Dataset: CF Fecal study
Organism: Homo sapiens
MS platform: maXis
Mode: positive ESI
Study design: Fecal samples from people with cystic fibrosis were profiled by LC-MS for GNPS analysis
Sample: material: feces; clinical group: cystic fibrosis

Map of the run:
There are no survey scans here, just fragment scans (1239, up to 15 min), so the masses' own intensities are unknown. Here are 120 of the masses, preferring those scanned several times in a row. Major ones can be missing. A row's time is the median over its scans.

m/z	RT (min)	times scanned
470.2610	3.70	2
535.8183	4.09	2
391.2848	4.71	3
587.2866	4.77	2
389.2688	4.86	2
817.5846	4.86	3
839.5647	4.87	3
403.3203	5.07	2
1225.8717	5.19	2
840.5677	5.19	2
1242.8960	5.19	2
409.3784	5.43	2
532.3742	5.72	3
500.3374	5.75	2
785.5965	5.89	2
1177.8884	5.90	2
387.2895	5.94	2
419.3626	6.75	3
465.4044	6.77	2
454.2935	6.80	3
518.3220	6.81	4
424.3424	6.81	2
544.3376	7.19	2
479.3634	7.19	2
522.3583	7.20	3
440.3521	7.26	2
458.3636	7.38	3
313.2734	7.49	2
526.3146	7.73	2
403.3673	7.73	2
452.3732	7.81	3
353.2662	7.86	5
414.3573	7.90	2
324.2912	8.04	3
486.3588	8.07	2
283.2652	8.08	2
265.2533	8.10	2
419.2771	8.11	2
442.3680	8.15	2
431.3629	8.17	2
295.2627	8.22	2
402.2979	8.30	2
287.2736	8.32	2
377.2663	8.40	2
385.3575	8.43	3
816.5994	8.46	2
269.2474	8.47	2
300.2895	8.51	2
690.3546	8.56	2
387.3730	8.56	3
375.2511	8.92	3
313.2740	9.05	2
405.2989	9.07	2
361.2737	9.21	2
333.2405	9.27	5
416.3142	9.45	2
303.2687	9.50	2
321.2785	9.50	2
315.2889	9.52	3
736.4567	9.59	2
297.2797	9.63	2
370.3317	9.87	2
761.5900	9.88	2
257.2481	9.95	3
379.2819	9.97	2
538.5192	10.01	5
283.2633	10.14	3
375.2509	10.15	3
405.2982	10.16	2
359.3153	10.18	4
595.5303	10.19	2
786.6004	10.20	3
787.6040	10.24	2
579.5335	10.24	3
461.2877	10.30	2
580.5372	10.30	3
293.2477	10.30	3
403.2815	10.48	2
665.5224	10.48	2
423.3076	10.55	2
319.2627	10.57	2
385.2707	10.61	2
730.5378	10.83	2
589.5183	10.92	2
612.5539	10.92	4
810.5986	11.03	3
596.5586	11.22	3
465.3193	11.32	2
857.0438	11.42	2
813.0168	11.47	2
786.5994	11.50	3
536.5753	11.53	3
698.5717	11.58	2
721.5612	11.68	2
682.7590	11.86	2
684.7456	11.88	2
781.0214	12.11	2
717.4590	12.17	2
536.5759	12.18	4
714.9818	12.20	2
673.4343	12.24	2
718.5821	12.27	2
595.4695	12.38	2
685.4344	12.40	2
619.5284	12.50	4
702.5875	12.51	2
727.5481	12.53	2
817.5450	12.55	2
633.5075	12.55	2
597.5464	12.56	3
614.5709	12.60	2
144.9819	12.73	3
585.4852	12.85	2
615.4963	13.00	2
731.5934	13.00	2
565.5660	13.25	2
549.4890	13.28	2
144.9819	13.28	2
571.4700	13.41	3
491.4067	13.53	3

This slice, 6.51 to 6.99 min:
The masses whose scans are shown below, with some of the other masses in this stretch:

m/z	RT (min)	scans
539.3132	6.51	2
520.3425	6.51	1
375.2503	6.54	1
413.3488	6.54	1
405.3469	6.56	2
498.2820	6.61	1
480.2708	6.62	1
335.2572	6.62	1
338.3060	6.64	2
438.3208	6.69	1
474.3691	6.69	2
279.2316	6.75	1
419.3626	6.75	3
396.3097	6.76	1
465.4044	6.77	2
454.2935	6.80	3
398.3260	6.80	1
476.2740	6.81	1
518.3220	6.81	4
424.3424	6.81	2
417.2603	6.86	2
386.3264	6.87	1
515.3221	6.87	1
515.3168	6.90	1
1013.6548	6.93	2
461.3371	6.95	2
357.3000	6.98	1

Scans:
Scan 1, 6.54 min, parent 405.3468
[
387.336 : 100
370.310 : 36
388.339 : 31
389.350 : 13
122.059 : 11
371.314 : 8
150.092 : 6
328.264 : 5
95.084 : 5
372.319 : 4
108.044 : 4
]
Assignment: Ion formula probably C25H45N2O2+. This ion alone may not settle the call. Confidence 0.73.
Annotated peaks:
108.044 C6H6NO+
150.092 C9H12NO+
328.264 C22H34NO+
370.310 C25H40NO+ (H2O + NH3 lost)
387.336 C25H43N2O+ (H2O lost)

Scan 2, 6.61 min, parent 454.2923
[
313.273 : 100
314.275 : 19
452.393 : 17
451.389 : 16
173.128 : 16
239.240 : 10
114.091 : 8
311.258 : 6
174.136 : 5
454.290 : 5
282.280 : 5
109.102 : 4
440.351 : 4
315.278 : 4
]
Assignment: [M+H]+ of LPE 16:0, C21H44NO7P (rule-based lipid annotation).
Annotated peaks:
114.091 C6H12NO+
282.280 C18H36NO+
311.258 C19H35O3+
313.273 C19H37O3+
454.290 C21H45NO7P+ precursor

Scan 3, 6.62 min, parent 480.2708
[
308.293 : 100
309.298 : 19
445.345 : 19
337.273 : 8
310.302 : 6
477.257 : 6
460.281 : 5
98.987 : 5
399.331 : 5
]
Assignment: Ion formula probably C22H43NO8P+. This ion alone may not settle the call. Confidence 0.70.
Annotated peaks:
308.293 C20H38NO+
337.273 C21H37O3+

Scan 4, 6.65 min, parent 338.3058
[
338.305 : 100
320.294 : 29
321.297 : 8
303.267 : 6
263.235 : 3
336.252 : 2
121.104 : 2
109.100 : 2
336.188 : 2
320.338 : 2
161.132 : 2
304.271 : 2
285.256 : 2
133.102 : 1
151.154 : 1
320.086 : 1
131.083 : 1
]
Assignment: Ion formula probably C21H40NO2+. This ion alone may not settle the call. Confidence 0.77.
Annotated peaks:
133.102 C10H13+
161.132 C12H17+
263.235 C18H31O+ (C3H9NO lost)
285.256 C21H33+ (2 H2O + NH3 lost)
303.267 C21H35O+ (H2O + NH3 lost)
320.294 C21H38NO+ (H2O lost)
338.305 C21H40NO2+ precursor

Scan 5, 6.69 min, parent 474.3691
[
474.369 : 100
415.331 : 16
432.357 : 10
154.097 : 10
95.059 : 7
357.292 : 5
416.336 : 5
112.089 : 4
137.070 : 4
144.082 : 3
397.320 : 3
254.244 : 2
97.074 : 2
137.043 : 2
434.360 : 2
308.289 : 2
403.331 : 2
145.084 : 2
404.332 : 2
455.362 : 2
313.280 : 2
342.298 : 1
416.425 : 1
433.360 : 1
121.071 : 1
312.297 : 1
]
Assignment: Ion formula probably C28H48N3O3+. Confidence 0.66.
Annotated peaks:
137.070 C7H9N2O+
144.082 C10H10N+
154.097 C7H12N3O+
342.298 C20H40NO3+
357.292 C23H37N2O+
397.320 C26H41N2O+ (C2H7NO2 lost)
403.331 C25H43N2O2+ (C3H5NO lost)
415.331 C26H43N2O2+ (C2H5NO lost)
432.357 C26H46N3O2+ (C2H2O lost)
474.369 C28H48N3O3+ precursor

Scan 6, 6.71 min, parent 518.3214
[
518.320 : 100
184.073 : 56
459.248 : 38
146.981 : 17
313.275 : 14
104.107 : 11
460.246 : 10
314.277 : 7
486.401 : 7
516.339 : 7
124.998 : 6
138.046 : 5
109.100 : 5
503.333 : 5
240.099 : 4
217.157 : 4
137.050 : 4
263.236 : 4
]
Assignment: Ion formula C24H50NNaO7P+; adduct and structure open. Confidence 1.00. Likely class: Glycerophospholipids.
Annotated peaks:
104.107 C5H14NO+
109.100 C8H13+
146.981 C2H5NaO4P+
263.236 C18H31O+
313.275 C19H37O3+
459.248 C21H41NaO7P+ (C3H9N lost)
518.320 C24H50NNaO7P+ precursor

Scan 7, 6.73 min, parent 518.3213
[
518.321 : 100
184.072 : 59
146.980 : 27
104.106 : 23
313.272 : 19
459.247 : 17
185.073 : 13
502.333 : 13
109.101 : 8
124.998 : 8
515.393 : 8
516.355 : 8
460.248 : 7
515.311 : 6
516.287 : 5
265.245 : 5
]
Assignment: Ion formula C24H50NNaO7P+; adduct and structure open. Confidence 1.00. Likely class: Glycerophospholipids.
Annotated peaks:
104.106 C5H14NO+
109.101 C8H13+
313.272 C19H37O3+
459.247 C21H41NaO7P+ (C3H9N lost)
518.321 C24H50NNaO7P+ precursor

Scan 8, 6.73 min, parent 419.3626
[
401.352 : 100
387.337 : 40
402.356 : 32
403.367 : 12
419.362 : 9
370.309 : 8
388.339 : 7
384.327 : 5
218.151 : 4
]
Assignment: Ion formula probably C26H47N2O2+. Confidence 0.90.
Annotated peaks:
370.309 C25H40NO+
384.327 C26H42NO+ (H2O + NH3 lost)
387.337 C25H43N2O+ (CH4O lost)
401.352 C26H45N2O+ (H2O lost)
419.362 C26H47N2O2+ precursor

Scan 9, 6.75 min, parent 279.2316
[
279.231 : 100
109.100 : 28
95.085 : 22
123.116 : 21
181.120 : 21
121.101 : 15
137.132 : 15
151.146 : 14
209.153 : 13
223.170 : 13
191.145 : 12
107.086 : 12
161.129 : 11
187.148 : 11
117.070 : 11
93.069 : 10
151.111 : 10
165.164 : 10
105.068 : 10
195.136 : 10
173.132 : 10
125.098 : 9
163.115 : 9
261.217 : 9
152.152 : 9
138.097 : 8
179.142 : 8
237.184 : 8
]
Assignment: Ion formula C18H31O2+; adduct and structure open.

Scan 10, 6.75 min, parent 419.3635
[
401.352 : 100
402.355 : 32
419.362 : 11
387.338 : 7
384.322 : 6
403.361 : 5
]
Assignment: Ion formula probably C26H47N2O2+. Confidence 0.90.
Annotated peaks:
387.338 C25H43N2O+ (CH4O lost)
401.352 C26H45N2O+ (H2O lost)
419.362 C26H47N2O2+ precursor

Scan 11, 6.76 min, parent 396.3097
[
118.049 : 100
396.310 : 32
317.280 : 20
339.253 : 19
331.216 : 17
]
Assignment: Ion formula probably C23H42NO4+. This scan alone may not settle the call. Confidence 0.63.
Annotated peaks:
118.049 C4H8NO3+
339.253 C20H35O4+ (C3H7N lost)
396.310 C23H42NO4+ precursor

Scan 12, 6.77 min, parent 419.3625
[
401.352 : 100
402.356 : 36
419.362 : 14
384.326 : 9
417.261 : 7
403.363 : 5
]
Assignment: Ion formula probably C26H47N2O2+. Confidence 0.90.
Annotated peaks:
384.326 C26H42NO+ (H2O + NH3 lost)
401.352 C26H45N2O+ (H2O lost)
419.362 C26H47N2O2+ precursor

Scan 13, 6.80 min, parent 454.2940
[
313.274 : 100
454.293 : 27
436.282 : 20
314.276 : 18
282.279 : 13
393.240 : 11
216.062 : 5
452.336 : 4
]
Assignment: Lipid: LPE 16:0 (C21H44NO7P, [M+H]+).
Annotated peaks:
216.062 C5H15NO6P+
282.279 C18H36NO+
313.274 C19H37O3+
393.240 C19H38O6P+ (C2H7NO lost)
436.282 C21H43NO6P+ (H2O lost)
454.293 C21H45NO7P+ precursor

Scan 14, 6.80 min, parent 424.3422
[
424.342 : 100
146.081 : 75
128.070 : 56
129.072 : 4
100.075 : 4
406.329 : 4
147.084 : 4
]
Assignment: Ion formula probably C25H46NO4+. Confidence 0.81.
Annotated peaks:
100.075 C5H10NO+
128.070 C6H10NO2+
146.081 C6H12NO3+
406.329 C25H44NO3+ (H2O lost)
424.342 C25H46NO4+ precursor

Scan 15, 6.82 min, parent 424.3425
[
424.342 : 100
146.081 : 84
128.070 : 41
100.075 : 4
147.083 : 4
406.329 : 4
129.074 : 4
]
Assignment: Ion formula probably C25H46NO4+. Confidence 0.81.
Annotated peaks:
100.075 C5H10NO+
128.070 C6H10NO2+
146.081 C6H12NO3+
406.329 C25H44NO3+ (H2O lost)
424.342 C25H46NO4+ precursor

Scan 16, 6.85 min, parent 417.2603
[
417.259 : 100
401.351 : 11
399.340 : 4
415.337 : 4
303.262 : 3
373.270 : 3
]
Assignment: Ion formula probably C23H38NaO5+. This scan alone may not settle the call.

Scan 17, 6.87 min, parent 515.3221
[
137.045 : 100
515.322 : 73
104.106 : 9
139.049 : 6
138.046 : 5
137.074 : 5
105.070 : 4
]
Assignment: By mass alone: 139.049 C6H7N2O2+, 104.106 C5H14NO+.

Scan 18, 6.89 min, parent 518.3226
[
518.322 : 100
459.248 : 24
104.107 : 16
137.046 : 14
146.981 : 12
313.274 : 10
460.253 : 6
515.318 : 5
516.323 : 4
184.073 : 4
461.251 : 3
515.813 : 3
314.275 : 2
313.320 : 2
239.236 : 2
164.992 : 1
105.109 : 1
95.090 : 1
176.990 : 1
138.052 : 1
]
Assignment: Ion formula C24H50NNaO7P+; adduct and structure open. Confidence 1.00. Likely class: Glycerophospholipids.
Annotated peaks:
104.107 C5H14NO+
137.046 C7H7NO2+•
146.981 C2H5NaO4P+
164.992 C2H7NaO5P+
239.236 C16H31O+
313.274 C19H37O3+
459.248 C21H41NaO7P+ (C3H9N lost)
518.322 C24H50NNaO7P+ precursor

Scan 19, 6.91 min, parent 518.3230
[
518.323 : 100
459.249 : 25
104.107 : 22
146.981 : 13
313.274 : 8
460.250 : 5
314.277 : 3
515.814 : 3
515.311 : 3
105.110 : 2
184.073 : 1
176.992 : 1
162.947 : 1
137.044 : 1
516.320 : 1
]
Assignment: Ion formula C24H50NNaO7P+; adduct and structure open. Confidence 1.00. Likely class: Glycerophospholipids.
Annotated peaks:
104.107 C5H14NO+
146.981 C2H5NaO4P+
176.992 C3H7NaO5P+
313.274 C19H37O3+
459.249 C21H41NaO7P+ (C3H9N lost)
518.323 C24H50NNaO7P+ precursor

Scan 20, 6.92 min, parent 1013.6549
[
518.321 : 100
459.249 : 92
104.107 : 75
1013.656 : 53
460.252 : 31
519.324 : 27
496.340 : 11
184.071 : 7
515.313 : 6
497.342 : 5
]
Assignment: Ion formula C48H100N2NaO14P2+; adduct and structure open. Confidence 0.99. Likely class: Glycerophospholipids.
Annotated peaks:
104.107 C5H14NO+
1013.656 C48H100N2NaO14P2+ precursor

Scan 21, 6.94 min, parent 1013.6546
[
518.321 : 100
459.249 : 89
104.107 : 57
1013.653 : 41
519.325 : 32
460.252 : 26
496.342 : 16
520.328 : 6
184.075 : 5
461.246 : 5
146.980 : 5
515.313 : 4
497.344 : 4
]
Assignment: Ion formula C48H100N2NaO14P2+; adduct and structure open. Confidence 0.99. Likely class: Glycerophospholipids.
Annotated peaks:
104.107 C5H14NO+
184.075 C12H10NO+
1013.653 C48H100N2NaO14P2+ precursor

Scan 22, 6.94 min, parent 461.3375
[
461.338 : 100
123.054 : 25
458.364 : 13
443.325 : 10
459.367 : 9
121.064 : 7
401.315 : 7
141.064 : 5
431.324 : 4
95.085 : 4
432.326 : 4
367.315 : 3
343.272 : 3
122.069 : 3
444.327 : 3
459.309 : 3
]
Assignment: Ion formula C27H45N2O4+; adduct and structure open. This scan alone may not settle the call. Confidence 0.94.
Annotated peaks:
95.085 C7H11+
121.064 C8H9O+
123.054 C6H7N2O+
401.315 C25H41N2O2+ (C2H4O2 lost)
431.324 C26H43N2O3+ (CH2O lost)
443.325 C27H43N2O3+ (H2O lost)
461.338 C27H45N2O4+ precursor

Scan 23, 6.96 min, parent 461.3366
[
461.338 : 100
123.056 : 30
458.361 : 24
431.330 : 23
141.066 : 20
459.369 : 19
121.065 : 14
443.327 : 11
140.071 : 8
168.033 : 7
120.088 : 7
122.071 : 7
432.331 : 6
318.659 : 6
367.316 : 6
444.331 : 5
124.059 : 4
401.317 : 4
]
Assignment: Ion formula probably C27H45N2O4+. This scan alone may not settle the call.

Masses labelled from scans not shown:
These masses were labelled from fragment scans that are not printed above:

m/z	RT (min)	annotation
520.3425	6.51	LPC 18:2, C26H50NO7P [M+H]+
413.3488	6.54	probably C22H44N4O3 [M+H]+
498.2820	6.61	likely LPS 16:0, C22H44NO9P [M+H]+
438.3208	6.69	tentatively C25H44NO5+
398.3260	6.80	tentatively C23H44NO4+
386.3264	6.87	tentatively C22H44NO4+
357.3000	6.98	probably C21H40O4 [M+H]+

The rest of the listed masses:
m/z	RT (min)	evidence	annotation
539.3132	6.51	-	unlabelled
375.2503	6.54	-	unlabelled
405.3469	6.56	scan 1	tentatively C25H45N2O2+
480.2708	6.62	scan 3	tentatively C22H43NO8P+
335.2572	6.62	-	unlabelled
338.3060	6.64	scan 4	tentatively C21H40NO2+
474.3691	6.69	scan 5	tentatively C28H48N3O3+
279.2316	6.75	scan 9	probably C18H31O2+
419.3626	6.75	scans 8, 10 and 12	tentatively C26H47N2O2+
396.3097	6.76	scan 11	tentatively C23H42NO4+
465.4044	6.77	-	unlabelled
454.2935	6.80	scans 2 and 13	LPE 16:0, C21H44NO7P [M+H]+
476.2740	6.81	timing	probably [M+Na]+ of the molecule that gives 454.2935 (LPE 16:0)
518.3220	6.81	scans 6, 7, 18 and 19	C24H50NNaO7P+
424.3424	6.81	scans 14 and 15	tentatively C25H46NO4+
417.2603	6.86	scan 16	tentatively C23H38NaO5+
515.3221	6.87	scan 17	unlabelled
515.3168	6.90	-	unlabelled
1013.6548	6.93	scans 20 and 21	C48H100N2NaO14P2+
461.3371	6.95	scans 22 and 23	probably C27H45N2O4+

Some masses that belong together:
- At 6.80 min, 2 masses probably come from one molecule, LPE 16:0 (C21H44NO7P): 454.2935 [M+H]+ and 476.2740 [M+Na]+.